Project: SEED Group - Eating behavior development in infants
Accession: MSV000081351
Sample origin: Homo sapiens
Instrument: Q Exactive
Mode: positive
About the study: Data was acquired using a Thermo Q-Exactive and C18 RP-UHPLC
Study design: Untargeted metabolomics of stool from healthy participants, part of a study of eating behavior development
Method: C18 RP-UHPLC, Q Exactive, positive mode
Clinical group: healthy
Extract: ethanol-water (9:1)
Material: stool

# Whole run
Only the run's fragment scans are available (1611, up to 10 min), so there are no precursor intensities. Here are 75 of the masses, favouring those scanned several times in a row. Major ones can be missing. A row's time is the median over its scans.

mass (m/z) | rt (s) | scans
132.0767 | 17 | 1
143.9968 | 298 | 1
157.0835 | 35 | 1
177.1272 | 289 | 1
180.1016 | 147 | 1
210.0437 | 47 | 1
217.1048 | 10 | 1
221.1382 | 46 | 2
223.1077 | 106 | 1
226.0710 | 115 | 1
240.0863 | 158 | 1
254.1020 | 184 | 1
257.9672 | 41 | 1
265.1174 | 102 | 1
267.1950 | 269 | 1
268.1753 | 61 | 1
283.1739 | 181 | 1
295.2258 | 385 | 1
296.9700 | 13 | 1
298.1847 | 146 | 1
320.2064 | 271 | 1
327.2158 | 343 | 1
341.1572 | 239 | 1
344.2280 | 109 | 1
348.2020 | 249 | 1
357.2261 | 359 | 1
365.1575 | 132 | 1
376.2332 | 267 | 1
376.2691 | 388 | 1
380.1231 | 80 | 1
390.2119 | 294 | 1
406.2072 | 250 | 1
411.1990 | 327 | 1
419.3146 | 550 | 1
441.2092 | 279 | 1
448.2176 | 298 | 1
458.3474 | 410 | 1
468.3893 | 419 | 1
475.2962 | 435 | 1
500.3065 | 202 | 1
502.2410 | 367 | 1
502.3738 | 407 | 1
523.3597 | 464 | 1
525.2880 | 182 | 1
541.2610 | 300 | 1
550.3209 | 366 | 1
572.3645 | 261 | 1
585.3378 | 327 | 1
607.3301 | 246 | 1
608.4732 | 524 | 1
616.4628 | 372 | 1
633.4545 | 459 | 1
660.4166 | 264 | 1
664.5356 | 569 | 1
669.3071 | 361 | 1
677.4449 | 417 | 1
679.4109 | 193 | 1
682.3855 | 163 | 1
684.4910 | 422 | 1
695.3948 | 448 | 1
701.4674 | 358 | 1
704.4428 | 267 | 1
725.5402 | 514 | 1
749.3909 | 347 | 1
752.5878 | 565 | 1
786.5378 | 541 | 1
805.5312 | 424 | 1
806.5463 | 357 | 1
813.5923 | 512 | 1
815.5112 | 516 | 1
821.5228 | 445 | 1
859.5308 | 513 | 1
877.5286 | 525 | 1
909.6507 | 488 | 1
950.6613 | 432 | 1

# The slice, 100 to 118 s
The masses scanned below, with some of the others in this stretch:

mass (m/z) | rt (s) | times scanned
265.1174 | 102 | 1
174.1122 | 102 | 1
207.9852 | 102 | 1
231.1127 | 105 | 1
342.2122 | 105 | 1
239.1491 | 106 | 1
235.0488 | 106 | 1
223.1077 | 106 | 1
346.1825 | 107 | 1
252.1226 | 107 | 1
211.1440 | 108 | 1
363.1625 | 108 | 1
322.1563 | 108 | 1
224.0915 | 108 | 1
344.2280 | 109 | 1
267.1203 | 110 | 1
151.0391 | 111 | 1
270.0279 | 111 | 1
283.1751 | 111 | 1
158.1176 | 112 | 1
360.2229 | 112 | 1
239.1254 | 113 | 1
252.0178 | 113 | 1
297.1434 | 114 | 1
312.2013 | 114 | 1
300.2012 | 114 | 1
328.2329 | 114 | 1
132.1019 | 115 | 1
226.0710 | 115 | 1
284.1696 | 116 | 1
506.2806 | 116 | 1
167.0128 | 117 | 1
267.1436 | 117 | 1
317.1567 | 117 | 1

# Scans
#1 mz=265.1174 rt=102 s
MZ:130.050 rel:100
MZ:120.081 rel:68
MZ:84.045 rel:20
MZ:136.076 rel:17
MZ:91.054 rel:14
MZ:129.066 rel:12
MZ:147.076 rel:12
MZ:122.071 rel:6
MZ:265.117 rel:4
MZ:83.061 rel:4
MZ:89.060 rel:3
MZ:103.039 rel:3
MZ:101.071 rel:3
[M+H]+ of C13H16N2O4. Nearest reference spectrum Phenylacetylglutamine, NC(=O)CCC(NC(=O)Cc1ccccc1)C(=O)O; the fit is partial, so an isomer is as likely. Compound class: Carboxylic acids and derivatives.
Peak assignments:
83.061: C4H7N2+
84.045: C4H6NO+
91.054: C7H7+
101.071: C4H9N2O+
129.066: C5H9N2O2+
130.050: C5H8NO3+
136.076: C8H10NO+
147.076: C5H11N2O3+
265.117: C13H17N2O4+ (precursor)

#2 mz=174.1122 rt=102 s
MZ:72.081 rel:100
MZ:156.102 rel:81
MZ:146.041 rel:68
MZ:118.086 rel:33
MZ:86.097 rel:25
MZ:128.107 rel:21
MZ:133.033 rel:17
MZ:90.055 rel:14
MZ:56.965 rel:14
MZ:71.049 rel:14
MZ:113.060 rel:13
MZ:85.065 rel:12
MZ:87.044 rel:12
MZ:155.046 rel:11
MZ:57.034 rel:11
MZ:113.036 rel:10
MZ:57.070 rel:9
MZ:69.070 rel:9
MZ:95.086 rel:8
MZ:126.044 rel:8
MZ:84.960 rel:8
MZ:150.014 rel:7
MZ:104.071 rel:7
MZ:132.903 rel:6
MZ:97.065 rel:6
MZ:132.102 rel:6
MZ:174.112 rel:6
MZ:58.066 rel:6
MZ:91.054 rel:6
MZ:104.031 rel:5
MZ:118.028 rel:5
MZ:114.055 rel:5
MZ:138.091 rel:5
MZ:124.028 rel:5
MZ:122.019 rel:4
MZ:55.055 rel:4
Likely formula C8H15NO3 ([M+H]+, ion C8H16NO3+). (p = 0.93). Likely class: Carboxylic acids and derivatives.
Peak assignments:
55.055: C4H7+
57.034: C3H5O+
57.070: C4H9+
58.066: C3H8N+
69.070: C5H9+
71.049: C4H7O+
72.081: C4H10N+
85.065: C5H9O+ (loss of C3H7NO2)
86.097: C5H12N+ (loss of C3H4O3)
87.044: C4H7O2+ (loss of C4H9NO)
90.055: C3H8NO2+ (loss of C5H8O)
91.054: C7H7+
95.086: C7H11+ (loss of CH5NO3)
97.065: C6H9O+ (loss of C2H7NO2)
104.071: C4H10NO2+ (loss of C4H6O)
113.060: C6H9O2+ (loss of C2H7NO)
114.055: C5H8NO2+ (loss of C3H8O)
118.086: C5H12NO2+ (loss of C3H4O)
128.107: C7H14NO+ (loss of CH2O2)
132.102: C6H14NO2+ (loss of C2H2O)
138.091: C8H12NO+ (loss of 2 H2O)
156.102: C8H14NO2+ (loss of H2O)
174.112: C8H16NO3+ (precursor)
Ranked candidates for C8H15NO3 [M+H]+:
2-(propanoylamino)pentanoic acid, CCCC(NC(=O)CC)C(=O)O (0.20)
3-methyl-2-(propanoylamino)butanoic acid, CCC(=O)NC(C(=O)O)C(C)C (0.05)
none of these (0.75)

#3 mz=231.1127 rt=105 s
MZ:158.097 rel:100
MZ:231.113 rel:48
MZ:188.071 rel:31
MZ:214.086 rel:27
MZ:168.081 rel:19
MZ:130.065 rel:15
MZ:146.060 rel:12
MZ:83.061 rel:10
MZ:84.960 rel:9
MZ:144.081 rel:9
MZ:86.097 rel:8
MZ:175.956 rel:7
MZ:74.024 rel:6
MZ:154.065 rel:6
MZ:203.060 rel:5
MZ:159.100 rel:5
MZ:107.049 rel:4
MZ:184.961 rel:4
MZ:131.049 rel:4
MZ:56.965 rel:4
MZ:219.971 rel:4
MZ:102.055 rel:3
C13H14N2O2, [M+H]+: Tetrahydroharman-3-carboxylic acid or an isomer (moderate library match). O=C(O)C1Cc2c([nH]c3ccccc23)C(C)N1. Belongs to Alkaloids and derivatives / Harmala alkaloids.
Peak assignments:
74.024: C2H4NO2+
102.055: C4H8NO2+
130.065: C9H8N+
144.081: C10H10N+ (loss of C3H5NO2)
146.060: C9H8NO+ (loss of C4H7NO)
154.065: C11H8N+ (loss of C2H7NO2)
158.097: C11H12N+ (loss of C2H3NO2)
168.081: C12H10N+ (loss of CH5NO2)
188.071: C11H10NO2+ (loss of C2H5N)
214.086: C13H12NO2+ (loss of NH3)
231.113: C13H15N2O2+ (precursor)

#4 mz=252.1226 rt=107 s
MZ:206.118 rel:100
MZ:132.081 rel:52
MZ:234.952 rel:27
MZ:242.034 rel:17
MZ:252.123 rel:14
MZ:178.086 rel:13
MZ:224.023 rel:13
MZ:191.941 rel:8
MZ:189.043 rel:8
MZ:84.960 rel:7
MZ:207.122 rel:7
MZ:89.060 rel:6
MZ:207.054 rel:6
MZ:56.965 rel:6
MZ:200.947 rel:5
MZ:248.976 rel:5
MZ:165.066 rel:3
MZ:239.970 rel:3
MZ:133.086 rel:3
Likely formula C13H17NO4 ([M+H]+, ion C13H18NO4+). (p = 0.95). Likely class: Carboxylic acids and derivatives.
Peak assignments:
89.060: C4H9O2+
132.081: C9H10N+
178.086: C10H12NO2+ (loss of C3H6O2)
206.118: C12H16NO2+ (loss of CH2O2)
252.123: C13H18NO4+ (precursor)

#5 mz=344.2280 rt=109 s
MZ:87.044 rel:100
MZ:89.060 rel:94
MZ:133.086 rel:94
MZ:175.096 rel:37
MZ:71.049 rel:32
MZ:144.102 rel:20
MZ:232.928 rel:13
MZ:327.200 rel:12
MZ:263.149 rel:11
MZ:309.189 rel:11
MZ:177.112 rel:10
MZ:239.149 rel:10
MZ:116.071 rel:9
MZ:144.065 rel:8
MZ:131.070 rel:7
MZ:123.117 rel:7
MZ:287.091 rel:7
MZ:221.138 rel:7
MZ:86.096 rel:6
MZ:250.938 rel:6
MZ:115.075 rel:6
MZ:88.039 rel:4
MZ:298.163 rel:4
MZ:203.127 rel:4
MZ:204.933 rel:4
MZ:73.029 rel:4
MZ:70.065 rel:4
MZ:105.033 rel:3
Ion formula C14H34NO8+; adduct and structure open. (p = 0.98). Likely class: Organooxygen compounds.
Peak assignments:
71.049: C4H7O+
87.044: C4H7O2+
89.060: C4H9O2+
115.075: C6H11O2+
123.117: C9H15+
131.070: C6H11O3+
175.096: C8H15O4+
177.112: C8H17O4+
239.149: C10H23O6+
263.149: C12H23O6+
309.189: C14H29O7+ (loss of H2O + NH3)
327.200: C14H31O8+ (loss of NH3)

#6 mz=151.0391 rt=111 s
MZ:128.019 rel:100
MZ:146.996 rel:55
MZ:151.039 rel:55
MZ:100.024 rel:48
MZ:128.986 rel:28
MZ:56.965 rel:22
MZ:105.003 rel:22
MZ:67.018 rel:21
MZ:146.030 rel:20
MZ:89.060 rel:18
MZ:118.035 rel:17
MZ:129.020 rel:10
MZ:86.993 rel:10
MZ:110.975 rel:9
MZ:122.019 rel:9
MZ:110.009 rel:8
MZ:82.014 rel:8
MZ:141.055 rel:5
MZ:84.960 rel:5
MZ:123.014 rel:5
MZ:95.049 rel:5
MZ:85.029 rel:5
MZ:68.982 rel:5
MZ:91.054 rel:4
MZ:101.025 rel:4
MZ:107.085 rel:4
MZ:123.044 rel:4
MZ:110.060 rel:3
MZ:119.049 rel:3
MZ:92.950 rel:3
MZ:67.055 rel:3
Ion formula C8H7O3+; adduct and structure open. May be an in-source fragment. Some main peaks are unassigned, so the spectrum may be mixed.

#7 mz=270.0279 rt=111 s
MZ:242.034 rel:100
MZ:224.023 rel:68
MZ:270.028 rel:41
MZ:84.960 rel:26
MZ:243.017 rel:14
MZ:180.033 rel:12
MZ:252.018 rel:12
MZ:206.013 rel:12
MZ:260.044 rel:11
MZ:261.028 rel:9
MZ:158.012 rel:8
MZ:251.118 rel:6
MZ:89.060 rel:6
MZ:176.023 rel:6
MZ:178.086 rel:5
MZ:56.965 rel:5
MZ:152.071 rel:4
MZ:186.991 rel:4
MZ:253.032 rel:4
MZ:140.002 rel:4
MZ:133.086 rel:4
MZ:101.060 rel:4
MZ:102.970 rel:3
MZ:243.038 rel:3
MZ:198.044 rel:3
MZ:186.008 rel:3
Mass differences fit H2O to 252.018, HCN to 243.017, CO to 242.034, CH2O2 to 224.023. Formula candidates: C7H12NO8S+, score 0.60; C7H14NO6P2+, score 0.09. Top candidate: [M+H]+ of C7H11NO8S. If C7H12NO8S+: assigned product ions: 252.018 C7H10NO7S+, 243.017 C6H11O8S+, 242.034 C6H12NO7S+, 224.023 C6H10NO6S+, 206.013 C6H8NO5S+, 186.991 C3H7O7S+, 180.033 C5H10NO4S+, 158.012 C2H8NO5S+, 89.060 C4H9O2+.

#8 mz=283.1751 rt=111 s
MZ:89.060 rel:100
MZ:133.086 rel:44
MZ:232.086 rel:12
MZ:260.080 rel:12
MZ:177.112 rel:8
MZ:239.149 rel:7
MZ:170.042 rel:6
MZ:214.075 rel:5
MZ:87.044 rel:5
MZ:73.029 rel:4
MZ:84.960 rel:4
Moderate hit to Hexaethylene glycol, OCCOCCOCCOCCOCCOCCO; C12H26O7 as [M+H]+. The formula is firmer than the structure. Compound class: Organooxygen compounds.
Peak assignments:
87.044: C4H7O2+
89.060: C4H9O2+
177.112: C8H17O4+
239.149: C10H23O6+ (loss of C2H4O)

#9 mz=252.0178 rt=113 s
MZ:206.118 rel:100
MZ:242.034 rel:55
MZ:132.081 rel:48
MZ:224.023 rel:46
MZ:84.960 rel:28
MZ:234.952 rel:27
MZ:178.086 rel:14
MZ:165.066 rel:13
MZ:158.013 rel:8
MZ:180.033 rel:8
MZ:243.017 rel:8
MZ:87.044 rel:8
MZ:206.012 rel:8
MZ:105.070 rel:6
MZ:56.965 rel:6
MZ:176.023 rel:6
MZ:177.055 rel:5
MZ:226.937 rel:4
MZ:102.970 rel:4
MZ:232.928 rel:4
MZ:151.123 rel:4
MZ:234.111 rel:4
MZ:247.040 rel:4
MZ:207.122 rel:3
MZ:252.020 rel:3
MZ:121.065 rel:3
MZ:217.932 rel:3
Mass differences fit CO to 224.023. Small ions: 87.044 C4H7O2+.

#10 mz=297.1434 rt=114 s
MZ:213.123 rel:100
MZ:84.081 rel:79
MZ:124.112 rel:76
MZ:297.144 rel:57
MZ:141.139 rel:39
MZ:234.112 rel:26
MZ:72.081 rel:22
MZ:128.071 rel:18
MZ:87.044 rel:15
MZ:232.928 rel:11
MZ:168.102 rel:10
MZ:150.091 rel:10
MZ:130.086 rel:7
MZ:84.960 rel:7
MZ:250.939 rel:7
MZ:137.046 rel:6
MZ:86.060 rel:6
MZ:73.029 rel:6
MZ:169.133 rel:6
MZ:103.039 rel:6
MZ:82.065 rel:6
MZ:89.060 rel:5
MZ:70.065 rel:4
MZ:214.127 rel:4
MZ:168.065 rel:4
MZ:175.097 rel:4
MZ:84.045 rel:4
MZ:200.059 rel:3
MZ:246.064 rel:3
Mass differences fit C5H7NO3 to 168.102. Small ions: 150.091 C9H12NO+, 141.139 C8H17N2+, 137.046 C5H5N4O+, 130.086 C6H12NO2+, 128.071 C6H10NO2+, 124.112 C8H14N+, 103.039 C4H7O3+, 87.044 C4H7O2+, 86.060 C4H8NO+, 84.081 C5H10N+, 82.065 C5H8N+, 73.029 C3H5O2+, 72.081 C4H10N+. Often a marker: 84.081 (lysine or pipecolate immonium); isomers are possible. Formula candidates: C14H21N2O5+, score 0.17.

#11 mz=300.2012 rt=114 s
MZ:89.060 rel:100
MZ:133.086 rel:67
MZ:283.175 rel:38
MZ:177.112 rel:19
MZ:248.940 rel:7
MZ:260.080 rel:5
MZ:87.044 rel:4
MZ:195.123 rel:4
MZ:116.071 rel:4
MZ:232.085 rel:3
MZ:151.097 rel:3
Appears at about the same time as scan 8, and together they fit one molecule, C12H26O7, as [M+H]+ there and [M+NH4]+ here. [M+NH4]+ of C12H26O7: Hexaethylene glycol, OCCOCCOCCOCCOCCOCCO. (p = 0.93). Likely class: Organooxygen compounds.
Peak assignments:
87.044: C4H7O2+
89.060: C4H9O2+
283.175: C12H27O7+ (loss of NH3)
Ranked candidates for C12H26O7 [M+NH4]+:
Hexaethylene glycol, OCCOCCOCCOCCOCCOCCO (0.93)
none of these (0.07)

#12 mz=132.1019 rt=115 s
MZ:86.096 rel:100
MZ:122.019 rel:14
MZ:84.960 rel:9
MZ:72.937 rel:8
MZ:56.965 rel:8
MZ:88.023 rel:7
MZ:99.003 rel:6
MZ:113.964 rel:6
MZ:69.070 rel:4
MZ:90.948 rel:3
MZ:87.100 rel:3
Likely formula C6H13NO2 ([M+H]+, ion C6H14NO2+). (p = 0.96). Likely class: Carboxylic acids and derivatives.
Peak assignments:
69.070: C5H9+ (loss of CH5NO2)
86.096: C5H12N+ (loss of CH2O2)
Ranked candidates for C6H13NO2 [M+H]+:
Leucine, CC(C)CC(N)C(=O)O (0.49)
Isoleucine, CCC(C)C(N)C(=O)O (0.08)
Norleucine, CCCCC(N)C(=O)O (0.03)
none of these (0.40)

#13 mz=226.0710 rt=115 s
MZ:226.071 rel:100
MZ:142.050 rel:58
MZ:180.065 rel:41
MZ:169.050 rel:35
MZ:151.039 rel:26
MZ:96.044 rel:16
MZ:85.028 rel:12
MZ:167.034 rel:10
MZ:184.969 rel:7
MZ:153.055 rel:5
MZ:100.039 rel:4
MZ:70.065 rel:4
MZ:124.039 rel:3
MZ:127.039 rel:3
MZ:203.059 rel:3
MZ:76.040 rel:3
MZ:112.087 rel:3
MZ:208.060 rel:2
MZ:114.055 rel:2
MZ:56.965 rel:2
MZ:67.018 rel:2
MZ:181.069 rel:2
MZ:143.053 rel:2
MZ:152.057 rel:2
Likely formula C10H11NO5 ([M+H]+, ion C10H12NO5+). (p = 0.93). Likely class: Carboxylic acids and derivatives.
Peak assignments:
70.065: C4H8N+
76.040: C2H6NO2+
85.028: C4H5O2+
96.044: C5H6NO+
100.039: C4H6NO2+
124.039: C6H6NO2+
127.039: C6H7O3+ (loss of C4H5NO2)
142.050: C6H8NO3+ (loss of C4H4O2)
151.039: C8H7O3+ (loss of C2H5NO2)
153.055: C8H9O3+ (loss of C2H3NO2)
167.034: C8H7O4+ (loss of C2H5NO)
169.050: C8H9O4+ (loss of C2H3NO)
180.065: C9H10NO3+ (loss of CH2O2)
208.060: C10H10NO4+ (loss of H2O)
226.071: C10H12NO5+ (precursor)
Ranked candidates for C10H11NO5 [M+H]+:
CC(=NCC(=O)O)c1c(O)cc(C)oc1=O (in silico) (0.25)
none of these (0.75)

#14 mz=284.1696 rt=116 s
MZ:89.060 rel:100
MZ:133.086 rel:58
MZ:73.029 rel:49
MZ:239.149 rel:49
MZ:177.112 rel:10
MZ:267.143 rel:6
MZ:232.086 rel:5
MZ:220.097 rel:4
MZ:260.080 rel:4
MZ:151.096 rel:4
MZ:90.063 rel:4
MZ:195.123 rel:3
Likely formula C11H22O7 ([M+NH4]+, ion C11H26NO7+). (p = 0.93). Likely class: Carboxylic acids and derivatives.
Peak assignments:
73.029: C3H5O2+
89.060: C4H9O2+
177.112: C8H17O4+
239.149: C10H23O6+ (loss of CH3NO)
267.143: C11H23O7+ (loss of NH3)
Ranked candidates for C11H22O7 [M+NH4]+:
O=COCCOCCOCCOCCOCCO (in silico) (0.21)
none of these (0.79)

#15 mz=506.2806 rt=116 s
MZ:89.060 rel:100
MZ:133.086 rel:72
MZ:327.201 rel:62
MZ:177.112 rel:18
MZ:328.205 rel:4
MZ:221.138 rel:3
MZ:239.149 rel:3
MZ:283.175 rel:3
Likely formula C20H40O13 ([M+NH4]+, ion C20H44NO13+). (p = 0.96). Likely class: Organooxygen compounds.
Peak assignments:
89.060: C4H9O2+
177.112: C8H17O4+
327.201: C14H31O8+
Ranked candidates for C20H40O13 [M+NH4]+:
OCCOCCOCCOCCOCCOCCOCCOC1OC(CO)C(O)C(O)C1O (in silico) (0.20)
none of these (0.80)

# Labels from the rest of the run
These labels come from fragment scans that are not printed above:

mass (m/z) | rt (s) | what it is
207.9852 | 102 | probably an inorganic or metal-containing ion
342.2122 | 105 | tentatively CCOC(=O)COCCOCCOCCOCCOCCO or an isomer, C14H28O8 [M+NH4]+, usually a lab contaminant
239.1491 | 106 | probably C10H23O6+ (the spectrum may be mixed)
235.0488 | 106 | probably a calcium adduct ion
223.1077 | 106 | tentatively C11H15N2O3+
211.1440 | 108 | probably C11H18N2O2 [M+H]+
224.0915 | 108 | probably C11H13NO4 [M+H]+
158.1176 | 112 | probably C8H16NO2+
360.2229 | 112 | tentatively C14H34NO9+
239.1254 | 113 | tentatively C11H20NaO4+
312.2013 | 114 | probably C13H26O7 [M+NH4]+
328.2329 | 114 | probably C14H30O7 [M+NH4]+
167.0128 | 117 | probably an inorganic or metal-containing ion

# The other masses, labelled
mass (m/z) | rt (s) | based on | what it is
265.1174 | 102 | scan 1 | tentatively Phenylacetylglutamine or an isomer, C13H16N2O4 [M+H]+
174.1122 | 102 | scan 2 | probably C8H15NO3 [M+H]+
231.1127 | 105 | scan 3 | tentatively Tetrahydroharman-3-carboxylic acid or an isomer, C13H14N2O2 [M+H]+
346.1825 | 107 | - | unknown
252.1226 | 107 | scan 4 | probably C13H17NO4 [M+H]+
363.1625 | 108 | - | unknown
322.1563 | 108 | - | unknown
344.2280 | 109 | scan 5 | C14H34NO8+
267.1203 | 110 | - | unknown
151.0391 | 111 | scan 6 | probably C8H7O3+ (the spectrum may be mixed)
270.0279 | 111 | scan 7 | unknown
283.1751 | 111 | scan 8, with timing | probably [M+H]+ of the molecule that gives 300.2012 (Hexaethylene glycol), usually a lab contaminant
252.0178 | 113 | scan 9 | unknown
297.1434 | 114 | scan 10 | unknown
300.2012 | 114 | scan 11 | Hexaethylene glycol, C12H26O7 [M+NH4]+, usually a lab contaminant
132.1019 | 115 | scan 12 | probably C6H13NO2 [M+H]+
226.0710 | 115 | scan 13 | probably C10H11NO5 [M+H]+
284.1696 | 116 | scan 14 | probably C11H22O7 [M+NH4]+
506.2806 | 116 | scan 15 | probably C20H40O13 [M+NH4]+
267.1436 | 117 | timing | probably [M+H]+ of the molecule that gives 284.1696 (C11H22O7)
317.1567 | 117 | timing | probably [M+Na]+ of the molecule that gives 312.2013 (C13H26O7)

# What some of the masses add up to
- At 114 s, 2 masses probably come from one molecule, C13H26O7: 312.2013 [M+NH4]+ and 317.1567 [M+Na]+.
- At 114 s, 2 masses probably come from one molecule, Hexaethylene glycol (C12H26O7), usually a lab contaminant: 300.2012 [M+NH4]+ and 283.1751 [M+H]+.
- At 116 s, 2 masses probably come from one molecule, C11H22O7: 284.1696 [M+NH4]+ and 267.1436 [M+H]+.